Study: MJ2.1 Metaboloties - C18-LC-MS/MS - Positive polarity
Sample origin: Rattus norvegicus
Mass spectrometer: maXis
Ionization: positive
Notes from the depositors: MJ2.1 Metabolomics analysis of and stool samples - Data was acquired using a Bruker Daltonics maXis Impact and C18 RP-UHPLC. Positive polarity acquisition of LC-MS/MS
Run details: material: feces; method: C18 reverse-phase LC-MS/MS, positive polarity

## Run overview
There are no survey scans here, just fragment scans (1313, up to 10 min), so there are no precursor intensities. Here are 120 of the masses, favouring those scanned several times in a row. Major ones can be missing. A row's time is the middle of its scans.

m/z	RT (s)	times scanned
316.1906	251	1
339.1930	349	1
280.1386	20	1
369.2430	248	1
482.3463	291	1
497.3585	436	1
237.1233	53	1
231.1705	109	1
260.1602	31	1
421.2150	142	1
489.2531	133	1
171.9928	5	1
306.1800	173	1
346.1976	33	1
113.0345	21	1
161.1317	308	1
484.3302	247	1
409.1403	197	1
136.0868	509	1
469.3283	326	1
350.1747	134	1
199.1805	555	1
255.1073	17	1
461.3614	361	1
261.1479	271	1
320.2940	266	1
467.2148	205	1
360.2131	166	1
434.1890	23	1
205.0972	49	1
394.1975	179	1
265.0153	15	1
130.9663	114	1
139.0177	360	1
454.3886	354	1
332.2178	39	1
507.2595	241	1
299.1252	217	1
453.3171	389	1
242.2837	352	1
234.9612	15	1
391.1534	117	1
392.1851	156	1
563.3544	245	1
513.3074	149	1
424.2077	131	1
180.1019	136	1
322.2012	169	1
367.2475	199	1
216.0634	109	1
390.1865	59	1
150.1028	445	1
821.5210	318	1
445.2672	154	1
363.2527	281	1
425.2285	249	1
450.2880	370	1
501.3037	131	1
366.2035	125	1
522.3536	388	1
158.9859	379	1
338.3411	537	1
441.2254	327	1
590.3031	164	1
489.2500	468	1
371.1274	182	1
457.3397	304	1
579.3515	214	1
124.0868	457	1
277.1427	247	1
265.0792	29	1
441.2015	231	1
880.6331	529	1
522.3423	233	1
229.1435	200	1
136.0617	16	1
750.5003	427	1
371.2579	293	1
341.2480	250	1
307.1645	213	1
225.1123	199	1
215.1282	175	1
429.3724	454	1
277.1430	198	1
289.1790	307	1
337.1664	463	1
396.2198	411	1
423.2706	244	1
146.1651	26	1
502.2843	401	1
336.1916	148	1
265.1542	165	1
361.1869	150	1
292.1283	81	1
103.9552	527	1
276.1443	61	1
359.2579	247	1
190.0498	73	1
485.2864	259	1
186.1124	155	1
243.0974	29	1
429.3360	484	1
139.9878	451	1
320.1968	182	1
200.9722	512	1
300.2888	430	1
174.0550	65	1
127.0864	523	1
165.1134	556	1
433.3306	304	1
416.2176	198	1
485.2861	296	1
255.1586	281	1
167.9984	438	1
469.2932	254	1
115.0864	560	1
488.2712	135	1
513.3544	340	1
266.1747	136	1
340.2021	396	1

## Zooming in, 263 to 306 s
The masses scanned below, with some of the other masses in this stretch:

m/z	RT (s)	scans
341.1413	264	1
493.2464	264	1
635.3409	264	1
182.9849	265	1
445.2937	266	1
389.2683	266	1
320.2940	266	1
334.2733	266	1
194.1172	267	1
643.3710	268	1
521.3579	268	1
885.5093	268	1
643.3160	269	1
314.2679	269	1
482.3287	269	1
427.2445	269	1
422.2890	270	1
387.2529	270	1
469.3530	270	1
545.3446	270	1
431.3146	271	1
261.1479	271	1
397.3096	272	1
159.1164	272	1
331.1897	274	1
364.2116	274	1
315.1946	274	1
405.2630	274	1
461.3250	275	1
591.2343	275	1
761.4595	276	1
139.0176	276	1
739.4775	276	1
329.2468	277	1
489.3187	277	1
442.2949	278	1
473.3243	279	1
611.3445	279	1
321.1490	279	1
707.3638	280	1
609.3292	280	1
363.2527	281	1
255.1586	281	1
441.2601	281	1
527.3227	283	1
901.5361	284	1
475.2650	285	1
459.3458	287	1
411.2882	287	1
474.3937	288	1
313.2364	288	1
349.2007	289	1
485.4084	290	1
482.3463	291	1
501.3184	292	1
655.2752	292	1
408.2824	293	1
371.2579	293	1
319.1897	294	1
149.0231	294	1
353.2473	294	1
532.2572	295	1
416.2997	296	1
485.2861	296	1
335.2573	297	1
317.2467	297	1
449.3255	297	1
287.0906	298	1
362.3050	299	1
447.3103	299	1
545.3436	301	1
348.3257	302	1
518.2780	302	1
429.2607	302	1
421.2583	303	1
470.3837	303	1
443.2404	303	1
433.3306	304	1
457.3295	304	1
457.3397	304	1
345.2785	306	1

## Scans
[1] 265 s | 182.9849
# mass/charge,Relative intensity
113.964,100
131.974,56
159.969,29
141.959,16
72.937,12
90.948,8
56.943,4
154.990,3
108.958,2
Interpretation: Likely inorganic or metal-containing ion.

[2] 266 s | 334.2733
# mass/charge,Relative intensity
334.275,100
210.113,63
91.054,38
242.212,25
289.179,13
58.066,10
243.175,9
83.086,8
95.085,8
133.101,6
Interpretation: C21H36NO2+; most likely C21H36NO2 as [M]+. No structure assigned.
Peak formulas, by exact mass: 58.066 = C3H8N+; 83.086 = C6H11+; 91.054 = C7H7+; 95.085 = C7H11+; 133.101 = C10H13+; 242.212 = C14H28NO2+ (loss of C7H8); 334.275 = C21H36NO2+ (precursor)
Candidates, with the chance of each: C[N+](C)(CCCCCCCCCCCC(=O)O)Cc1ccccc1 as [M]+ (in silico) 0.19; pregnenolone, CC(=O)C1CCC2C3CC=C4CC(O)CCC4(C)C3CCC12C as [M+NH4]+ 0.04; something else 0.77

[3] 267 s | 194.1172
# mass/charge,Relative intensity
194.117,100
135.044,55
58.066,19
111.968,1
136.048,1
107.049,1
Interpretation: [M]+ of C11H16NO2; best candidate, uncertain: (4-carboxyphenyl)methyl-trimethylazanium, C[N+](C)(C)Cc1ccc(C(=O)O)cc1.
Peak formulas, by exact mass: 58.066 = C3H8N+; 135.044 = C8H7O2+ (loss of C3H9N); 194.117 = C11H16NO2+ (precursor)
Candidates for C11H16NO2 [M]+, with the chance of each: (4-carboxyphenyl)methyl-trimethylazanium, C[N+](C)(C)Cc1ccc(C(=O)O)cc1 0.58; (3-carboxyphenyl)methyl-trimethylazanium, C[N+](C)(C)Cc1cccc(C(=O)O)c1 0.06; something else 0.36

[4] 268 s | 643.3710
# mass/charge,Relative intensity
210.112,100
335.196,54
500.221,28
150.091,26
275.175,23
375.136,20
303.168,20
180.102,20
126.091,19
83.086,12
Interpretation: Small ions: 150.091 C9H12NO+, 126.091 C7H12NO+, 83.086 C6H11+.

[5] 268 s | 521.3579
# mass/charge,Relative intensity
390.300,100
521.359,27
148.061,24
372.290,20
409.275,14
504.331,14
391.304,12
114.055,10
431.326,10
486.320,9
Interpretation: Best ion formula, uncertain: C29H49N2O6+. A better scan would help confirm this.
Peak formulas, by exact mass: 114.055 = C5H8NO2+; 148.061 = C5H10NO4+; 372.290 = C24H38NO2+; 390.300 = C24H40NO3+; 409.275 = C27H37O3+; 431.326 = C26H43N2O3+ (loss of C3H6O3); 486.320 = C29H44NO5+ (loss of H2O + NH3); 504.331 = C29H46NO6+ (loss of NH3); 521.359 = C29H49N2O6+ (precursor)

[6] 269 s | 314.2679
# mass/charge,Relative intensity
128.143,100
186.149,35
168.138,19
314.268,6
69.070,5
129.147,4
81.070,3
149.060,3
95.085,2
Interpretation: Composition C18H36NO3+; not identified further.
Peak formulas, by exact mass: 69.070 = C5H9+; 128.143 = C8H18N+; 168.138 = C10H18NO+; 186.149 = C10H20NO2+; 314.268 = C18H36NO3+ (precursor)

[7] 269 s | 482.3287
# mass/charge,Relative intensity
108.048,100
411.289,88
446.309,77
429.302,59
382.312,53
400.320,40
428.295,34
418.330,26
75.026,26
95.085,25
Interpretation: C27H48NO4S+; most likely C27H47NO4S as [M+H]+. No structure assigned. Likely class: Steroids and steroid derivatives.
Peak formulas, by exact mass: 75.026 = C3H7S+; 95.085 = C7H11+; 108.048 = C3H10NOS+; 400.320 = C26H42NO2+; 418.330 = C26H44NO3+ (loss of CH4OS); 429.302 = C24H45O4S+ (loss of C3H3N); 446.309 = C27H44NO2S+ (loss of 2 H2O)
Candidates for C27H47NO4S [M+H]+, with the chance of each: CC(CCC(=O)NCCS(C)=O)C1CCC2C3CCC4CC(O)CCC4(C)C3CC(O)C12C 0.12; CC(CCC(=O)NCCS(C)=O)C1CCC2C3C(O)CC4CC(O)CCC4(C)C3CCC12C 0.11; CC(CCC(=O)NCCS(C)=O)C1CCC2C3CC(O)C4CC(O)CCC4(C)C3CCC12C (in silico) 0.03; something else 0.74

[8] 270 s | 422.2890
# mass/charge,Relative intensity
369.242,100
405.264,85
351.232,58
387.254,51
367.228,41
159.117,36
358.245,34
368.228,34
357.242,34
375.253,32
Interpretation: C24H40NO5+; most likely C24H36O5 as [M+NH4]+. No structure assigned. Likely class: Steroids and steroid derivatives.
Peak formulas, by exact mass: 159.117 = C12H15+; 351.232 = C24H31O2+; 357.242 = C23H33O3+; 369.242 = C24H33O3+ (loss of 2 H2O + NH3); 375.253 = C23H35O4+ (loss of CH5NO); 387.254 = C24H35O4+ (loss of H2O + NH3); 405.264 = C24H37O5+ (loss of NH3)

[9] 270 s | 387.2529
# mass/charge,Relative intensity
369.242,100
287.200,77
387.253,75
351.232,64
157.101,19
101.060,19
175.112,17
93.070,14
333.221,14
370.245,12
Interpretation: Appears at about the same time as scan 8, and the two masses fit one molecule, C24H36O5, as [M+NH4]+ there and [M+H-H2O]+ here. So this ion is probably C24H35O4+.
Peak formulas, by exact mass: 93.070 = C7H9+; 101.060 = C5H9O2+; 157.101 = C12H13+; 175.112 = C12H15O+; 287.200 = C19H27O2+; 333.221 = C24H29O+ (loss of 3 H2O); 351.232 = C24H31O2+ (loss of 2 H2O); 369.242 = C24H33O3+ (loss of H2O); 387.253 = C24H35O4+ (precursor)

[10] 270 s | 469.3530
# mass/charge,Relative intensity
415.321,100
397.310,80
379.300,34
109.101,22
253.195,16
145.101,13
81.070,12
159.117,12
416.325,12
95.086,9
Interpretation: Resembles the [M+H]+ spectrum of 5beta-Bufol (CC(CCCC(C)(O)CO)C1CCC2C3C(O)CC4CC(O)CCC4(C)C3CC(O)C12C, m/z 453.3575); the precursor differs by +O. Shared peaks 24, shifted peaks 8. Ion C27H49O6+, neutral C27H48O6. The scaffold is a hypothesis.
Peak formulas, by exact mass: 95.086 = C7H11+; 109.101 = C8H13+; 145.101 = C11H13+; 159.117 = C12H15+; 253.195 = C19H25+; 379.300 = C27H39O+; 397.310 = C27H41O2+; 415.321 = C27H43O3+ (loss of 3 H2O)

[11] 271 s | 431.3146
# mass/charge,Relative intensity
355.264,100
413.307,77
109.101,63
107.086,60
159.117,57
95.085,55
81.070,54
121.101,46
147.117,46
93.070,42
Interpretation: Composition C27H43O4+; not identified further. Likely class: Steroids and steroid derivatives.
Peak formulas, by exact mass: 81.070 = C6H9+; 93.070 = C7H9+; 95.085 = C7H11+; 107.086 = C8H11+; 109.101 = C8H13+; 121.101 = C9H13+; 147.117 = C11H15+; 159.117 = C12H15+; 355.264 = C24H35O2+ (loss of C3H8O2)

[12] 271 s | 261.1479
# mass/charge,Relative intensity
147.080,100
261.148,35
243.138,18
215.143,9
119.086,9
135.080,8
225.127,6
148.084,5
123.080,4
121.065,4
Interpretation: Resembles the [M+H]+ spectrum of 5-Methylmellein (Cc1ccc(O)c2c1CC(C)OC2=O, m/z 193.0859); the precursor differs by +C5H8. (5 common, 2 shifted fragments) Formula C16H20O3, [M+H]+. The formula is firmer than the structure.
Peak formulas, by exact mass: 119.086 = C9H11+; 123.080 = C8H11O+; 147.080 = C10H11O+; 215.143 = C15H19O+ (loss of CH2O2); 243.138 = C16H19O2+ (loss of H2O); 261.148 = C16H21O3+ (precursor)

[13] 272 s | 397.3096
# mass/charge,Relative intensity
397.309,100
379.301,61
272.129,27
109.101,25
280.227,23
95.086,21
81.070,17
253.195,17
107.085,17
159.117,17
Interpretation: Composition C27H41O2+; not identified further. Likely class: Steroids and steroid derivatives.
Peak formulas, by exact mass: 81.070 = C6H9+; 95.086 = C7H11+; 107.085 = C8H11+; 109.101 = C8H13+; 159.117 = C12H15+; 253.195 = C19H25+; 379.301 = C27H39O+ (loss of H2O); 397.309 = C27H41O2+ (precursor)

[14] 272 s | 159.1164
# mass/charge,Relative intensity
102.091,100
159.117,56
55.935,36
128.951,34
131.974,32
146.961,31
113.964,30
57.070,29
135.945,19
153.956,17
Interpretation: Composition C12H15+; not identified further. May be an in-source fragment.

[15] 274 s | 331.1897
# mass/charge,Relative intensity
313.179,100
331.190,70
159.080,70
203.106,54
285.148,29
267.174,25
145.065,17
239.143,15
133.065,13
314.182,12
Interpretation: Composition C20H27O4+; not identified further. Likely class: Prenol lipids.
Peak formulas, by exact mass: 133.065 = C9H9O+; 145.065 = C10H9O+; 159.080 = C11H11O+; 203.106 = C13H15O2+; 239.143 = C17H19O+ (loss of C3H8O3); 267.174 = C19H23O+ (loss of CH2O2 + H2O); 285.148 = C18H21O3+ (loss of C2H6O); 313.179 = C20H25O3+ (loss of H2O); 331.190 = C20H27O4+ (precursor)

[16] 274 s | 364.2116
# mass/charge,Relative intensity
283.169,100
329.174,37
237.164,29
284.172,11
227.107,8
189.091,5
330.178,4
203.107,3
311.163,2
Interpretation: C20H30NO5+; most likely C20H26O5 as [M+NH4]+. No structure assigned. Likely class: Prenol lipids.
Peak formulas, by exact mass: 189.091 = C12H13O2+; 237.164 = C18H21+; 283.169 = C19H23O2+; 329.174 = C20H25O4+ (loss of H2O + NH3)
Candidates for C20H26O5 [M+NH4]+, with the chance of each: CC(C(=O)O)c1ccc2c(c1)C(O)CC1C(C)(C(=O)O)CCCC21C (in silico) 0.08; CC(CO)c1ccc2c(c1)C(=O)CC1C(C)(C(=O)O)CCC(O)C21C 0.05; something else 0.87

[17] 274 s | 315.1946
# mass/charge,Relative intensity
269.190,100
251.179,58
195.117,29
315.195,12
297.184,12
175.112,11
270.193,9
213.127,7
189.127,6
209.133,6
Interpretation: Composition C20H27O3+; not identified further. Likely class: Prenol lipids.
Peak formulas, by exact mass: 175.112 = C12H15O+; 189.127 = C13H17O+; 195.117 = C15H15+; 209.133 = C16H17+; 213.127 = C15H17O+; 251.179 = C19H23+ (loss of CH2O2 + H2O); 269.190 = C19H25O+ (loss of CH2O2); 297.184 = C20H25O2+ (loss of H2O); 315.195 = C20H27O3+ (precursor)

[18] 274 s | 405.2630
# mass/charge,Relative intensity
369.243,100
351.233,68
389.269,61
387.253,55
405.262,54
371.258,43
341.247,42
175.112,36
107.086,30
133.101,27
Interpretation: Appears at about the same time as scan 8, and the two masses fit one molecule, C24H36O5, as [M+NH4]+ there and [M+H]+ here. That would make the ion C24H37O5+.
Peak formulas, by exact mass: 107.086 = C8H11+; 133.101 = C10H13+; 175.112 = C12H15O+; 341.247 = C23H33O2+ (loss of CH2O2 + H2O); 351.233 = C24H31O2+ (loss of 3 H2O); 369.243 = C24H33O3+ (loss of 2 H2O); 387.253 = C24H35O4+ (loss of H2O); 405.262 = C24H37O5+ (precursor)
Candidates for C24H36O5 [M+H]+, with the chance of each: 6,7-diketolithocholic acid, CC(CCC(=O)O)C1CCC2C3C(=O)C(=O)C4CC(O)CCC4(C)C3CCC12C 0.18; 2beta,3beta-Dihydroxy-6-oxo-5alpha-chol-7-en-24-oic acid, CC(CCC(=O)O)C1CCC2C3=CC(=O)C4CC(O)C(O)CC4(C)C3CCC21C 0.12; 3alpha,11-Dihydroxy-12-oxo-5beta-chol-9(11)-en-24-oic Acid, CC(CCC(=O)O)C1CCC2C3CCC4CC(O)CCC4(C)C3=C(O)C(=O)C12C 0.05; 3alpha-Hydroxy-1,7-dioxo-5beta-cholan-24-oic Acid, CC(CCC(=O)O)C1CCC2C3C(=O)CC4CC(O)CC(=O)C4(C)C3CCC12C 0.03; something else 0.62

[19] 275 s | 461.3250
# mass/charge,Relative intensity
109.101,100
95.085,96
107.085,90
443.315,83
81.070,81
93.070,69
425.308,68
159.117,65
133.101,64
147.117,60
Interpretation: Composition C28H45O5+; not identified further.
Peak formulas, by exact mass: 81.070 = C6H9+; 93.070 = C7H9+; 95.085 = C7H11+; 107.085 = C8H11+; 109.101 = C8H13+; 133.101 = C10H13+; 147.117 = C11H15+; 159.117 = C12H15+; 443.315 = C28H43O4+ (loss of H2O)

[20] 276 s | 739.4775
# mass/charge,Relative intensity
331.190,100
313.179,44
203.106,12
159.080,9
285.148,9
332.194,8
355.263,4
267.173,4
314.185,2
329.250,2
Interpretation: Candidate ion formulas, none certain: C36H71N2O11S+, score 0.30.

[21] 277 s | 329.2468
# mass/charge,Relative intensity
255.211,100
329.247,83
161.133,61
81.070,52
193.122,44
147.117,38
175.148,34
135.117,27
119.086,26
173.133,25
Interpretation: Composition C22H33O2+; not identified further. Likely class: Steroids and steroid derivatives.
Peak formulas, by exact mass: 81.070 = C6H9+; 119.086 = C9H11+; 135.117 = C10H15+; 147.117 = C11H15+; 161.133 = C12H17+; 173.133 = C13H17+; 175.148 = C13H19+; 193.122 = C12H17O2+; 255.211 = C19H27+ (loss of C3H6O2); 329.247 = C22H33O2+ (precursor)

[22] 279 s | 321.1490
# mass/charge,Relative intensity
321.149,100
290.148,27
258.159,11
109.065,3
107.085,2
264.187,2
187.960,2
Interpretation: Small ions: 109.065 C7H9O+, 107.085 C8H11+.

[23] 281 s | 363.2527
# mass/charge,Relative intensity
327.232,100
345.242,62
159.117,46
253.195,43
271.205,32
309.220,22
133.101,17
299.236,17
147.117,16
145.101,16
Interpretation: Level 3: related to the [M+H-H2O]+ ion of aphidicolin, CC1(CO)C(O)CCC2(C)C1CCC1CC3CC12CCC3(O)CO, with +C2H2O (+42.0106 Da). (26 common, 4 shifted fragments) Ion formula C22H35O4+. The formula is firmer than the structure.
Peak formulas, by exact mass: 133.101 = C10H13+; 145.101 = C11H13+; 147.117 = C11H15+; 159.117 = C12H15+; 299.236 = C21H31O+ (loss of CH2O2 + H2O); 327.232 = C22H31O2+ (loss of 2 H2O); 345.242 = C22H33O3+ (loss of H2O)

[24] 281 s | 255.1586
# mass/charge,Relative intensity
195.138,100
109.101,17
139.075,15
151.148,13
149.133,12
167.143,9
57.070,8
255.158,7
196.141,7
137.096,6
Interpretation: C14H23O4+; most likely C14H22O4 as [M+H]+. No structure assigned.
Peak formulas, by exact mass: 57.070 = C4H9+; 109.101 = C8H13+; 137.096 = C9H13O+; 139.075 = C8H11O2+; 149.133 = C11H17+; 151.148 = C11H19+; 167.143 = C11H19O+ (loss of C3H4O3); 195.138 = C12H19O2+ (loss of C2H4O2); 255.158 = C14H23O4+ (precursor)

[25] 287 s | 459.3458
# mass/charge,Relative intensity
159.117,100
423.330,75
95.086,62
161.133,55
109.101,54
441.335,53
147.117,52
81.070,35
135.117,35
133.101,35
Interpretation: Composition C29H47O4+; not identified further.
Peak formulas, by exact mass: 81.070 = C6H9+; 95.086 = C7H11+; 109.101 = C8H13+; 133.101 = C10H13+; 135.117 = C10H15+; 147.117 = C11H15+; 159.117 = C12H15+; 161.133 = C12H17+; 441.335 = C29H45O3+ (loss of H2O)

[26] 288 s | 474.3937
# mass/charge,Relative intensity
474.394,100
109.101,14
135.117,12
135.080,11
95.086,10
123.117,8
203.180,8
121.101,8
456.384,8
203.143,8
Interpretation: Composition C30H52NO3+; not identified further.
Peak formulas, by exact mass: 95.086 = C7H11+; 109.101 = C8H13+; 121.101 = C9H13+; 123.117 = C9H15+; 135.080 = C9H11O+; 135.117 = C10H15+; 203.143 = C14H19O+; 203.180 = C15H23+; 456.384 = C30H50NO2+ (loss of H2O); 474.394 = C30H52NO3+ (precursor)

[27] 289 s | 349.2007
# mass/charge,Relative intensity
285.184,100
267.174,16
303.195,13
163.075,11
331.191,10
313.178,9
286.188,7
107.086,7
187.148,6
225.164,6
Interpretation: Composition C20H29O5+; not identified further.
Peak formulas, by exact mass: 107.086 = C8H11+; 163.075 = C10H11O2+; 187.148 = C14H19+; 225.164 = C17H21+; 267.174 = C19H23O+; 285.184 = C19H25O2+ (loss of CH2O2 + H2O); 303.195 = C19H27O3+ (loss of CH2O2); 331.191 = C20H27O4+ (loss of H2O)

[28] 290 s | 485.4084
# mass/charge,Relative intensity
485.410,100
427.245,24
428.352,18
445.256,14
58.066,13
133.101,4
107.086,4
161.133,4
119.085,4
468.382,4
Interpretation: Mass differences fit NH3 to 468.382. Small ions: 161.133 C12H17+, 133.101 C10H13+, 119.085 C9H11+, 107.086 C8H11+, 58.066 C3H8N+.

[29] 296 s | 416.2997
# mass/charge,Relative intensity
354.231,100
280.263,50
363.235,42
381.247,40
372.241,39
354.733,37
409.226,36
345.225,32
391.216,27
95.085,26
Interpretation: Best ion formula, uncertain: C22H42NO6+. Some main peaks are unassigned, so the spectrum may be mixed.

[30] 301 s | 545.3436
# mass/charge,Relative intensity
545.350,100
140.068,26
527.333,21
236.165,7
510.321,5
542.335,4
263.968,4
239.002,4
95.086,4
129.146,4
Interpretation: Mass differences fit H2O to 527.333. Small ions: 95.086 C7H11+.

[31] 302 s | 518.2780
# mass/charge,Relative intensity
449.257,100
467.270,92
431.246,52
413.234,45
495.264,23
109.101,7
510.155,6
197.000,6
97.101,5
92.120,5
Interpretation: Small ions: 109.101 C8H13+, 97.101 C7H13+.

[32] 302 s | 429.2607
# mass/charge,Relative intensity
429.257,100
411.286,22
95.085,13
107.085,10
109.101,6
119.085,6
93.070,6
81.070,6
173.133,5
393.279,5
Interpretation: Small ions: 173.133 C13H17+, 119.085 C9H11+, 109.101 C8H13+, 107.085 C8H11+, 95.085 C7H11+, 93.070 C7H9+, 81.070 C6H9+.

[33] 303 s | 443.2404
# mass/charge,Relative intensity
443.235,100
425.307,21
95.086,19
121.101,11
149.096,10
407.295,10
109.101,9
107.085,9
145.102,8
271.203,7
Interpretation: Small ions: 149.096 C10H13O+, 145.102 C11H13+, 121.101 C9H13+, 109.101 C8H13+, 107.085 C8H11+, 95.086 C7H11+.

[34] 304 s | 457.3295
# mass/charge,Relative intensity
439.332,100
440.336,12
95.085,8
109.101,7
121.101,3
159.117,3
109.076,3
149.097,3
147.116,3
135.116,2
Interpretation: Best ion formula, uncertain: C29H45O4+. A better scan would help confirm this. Some main peaks are unassigned, so the spectrum may be mixed.

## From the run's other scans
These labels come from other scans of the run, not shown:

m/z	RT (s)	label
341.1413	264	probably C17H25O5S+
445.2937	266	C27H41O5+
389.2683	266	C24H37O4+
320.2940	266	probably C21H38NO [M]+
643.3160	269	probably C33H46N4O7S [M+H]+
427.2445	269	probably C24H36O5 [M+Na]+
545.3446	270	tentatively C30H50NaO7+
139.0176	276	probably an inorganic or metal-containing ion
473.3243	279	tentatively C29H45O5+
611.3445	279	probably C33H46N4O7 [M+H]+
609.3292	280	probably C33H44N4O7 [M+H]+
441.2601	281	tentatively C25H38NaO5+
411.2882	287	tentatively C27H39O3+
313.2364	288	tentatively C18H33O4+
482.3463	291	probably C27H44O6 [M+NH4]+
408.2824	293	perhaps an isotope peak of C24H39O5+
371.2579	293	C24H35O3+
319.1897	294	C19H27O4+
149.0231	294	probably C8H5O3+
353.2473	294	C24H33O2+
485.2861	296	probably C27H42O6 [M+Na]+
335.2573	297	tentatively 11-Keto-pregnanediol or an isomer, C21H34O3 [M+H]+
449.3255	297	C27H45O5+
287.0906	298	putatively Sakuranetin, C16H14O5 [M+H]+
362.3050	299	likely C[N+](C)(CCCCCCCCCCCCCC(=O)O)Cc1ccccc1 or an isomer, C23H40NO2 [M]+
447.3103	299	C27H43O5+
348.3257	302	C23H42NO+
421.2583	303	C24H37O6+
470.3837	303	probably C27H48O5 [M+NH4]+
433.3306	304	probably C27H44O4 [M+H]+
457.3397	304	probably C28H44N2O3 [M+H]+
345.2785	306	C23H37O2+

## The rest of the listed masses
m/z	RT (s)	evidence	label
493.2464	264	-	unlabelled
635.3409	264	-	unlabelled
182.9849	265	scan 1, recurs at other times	probably an inorganic or metal-containing ion (perhaps background, or a peak's tail)
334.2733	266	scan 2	probably C21H36NO2 [M]+
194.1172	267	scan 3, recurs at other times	tentatively (4-carboxyphenyl)methyl-trimethylazanium, C11H16NO2 [M]+, usually a lab contaminant (perhaps background, or a peak's tail)
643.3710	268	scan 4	unlabelled
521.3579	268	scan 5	tentatively C29H49N2O6+
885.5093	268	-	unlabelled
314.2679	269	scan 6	C18H36NO3+
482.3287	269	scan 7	probably C27H47NO4S [M+H]+
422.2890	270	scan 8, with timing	probably [M+NH4]+ of the molecule that gives 405.2630 (C24H36O5)
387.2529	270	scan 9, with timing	probably [M+H-H2O]+ of the molecule that gives 405.2630 (C24H36O5)
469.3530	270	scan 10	probably C27H48O6 [M+H]+
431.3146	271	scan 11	C27H43O4+
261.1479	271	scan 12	probably C16H20O3 [M+H]+
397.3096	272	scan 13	C27H41O2+
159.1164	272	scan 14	probably C12H15+
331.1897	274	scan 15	C20H27O4+
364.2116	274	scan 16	probably C20H26O5 [M+NH4]+
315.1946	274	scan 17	C20H27O3+
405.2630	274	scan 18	probably C24H36O5 [M+H]+
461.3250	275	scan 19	C28H45O5+
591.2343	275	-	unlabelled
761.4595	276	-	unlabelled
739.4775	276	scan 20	unlabelled
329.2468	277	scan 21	C22H33O2+
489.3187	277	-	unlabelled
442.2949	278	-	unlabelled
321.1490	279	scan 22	unlabelled
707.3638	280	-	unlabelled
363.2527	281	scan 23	C22H35O4+
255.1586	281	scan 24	probably C14H22O4 [M+H]+
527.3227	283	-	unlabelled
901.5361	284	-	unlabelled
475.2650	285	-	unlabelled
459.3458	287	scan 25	C29H47O4+
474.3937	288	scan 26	C30H52NO3+
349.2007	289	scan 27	C20H29O5+
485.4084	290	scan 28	unlabelled
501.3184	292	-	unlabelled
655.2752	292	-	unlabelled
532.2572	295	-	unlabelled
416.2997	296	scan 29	tentatively C22H42NO6+ (the spectrum may be mixed)
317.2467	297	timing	probably [M+H-H2O]+ of the molecule that gives 335.2573 (tentatively 11-Keto-pregnanediol or an isomer)
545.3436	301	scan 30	unlabelled
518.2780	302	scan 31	unlabelled
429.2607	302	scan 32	unlabelled
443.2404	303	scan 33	unlabelled
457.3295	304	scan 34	tentatively C29H45O4+ (the spectrum may be mixed)

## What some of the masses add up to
- At 274 s, 3 masses probably come from one molecule, C24H36O5: 405.2630 [M+H]+, 422.2890 [M+NH4]+ and 387.2529 [M+H-H2O]+.
- At 297 s, 2 masses probably come from one molecule, tentatively 11-Keto-pregnanediol or an isomer (C21H34O3): 335.2573 [M+H]+ and 317.2467 [M+H-H2O]+.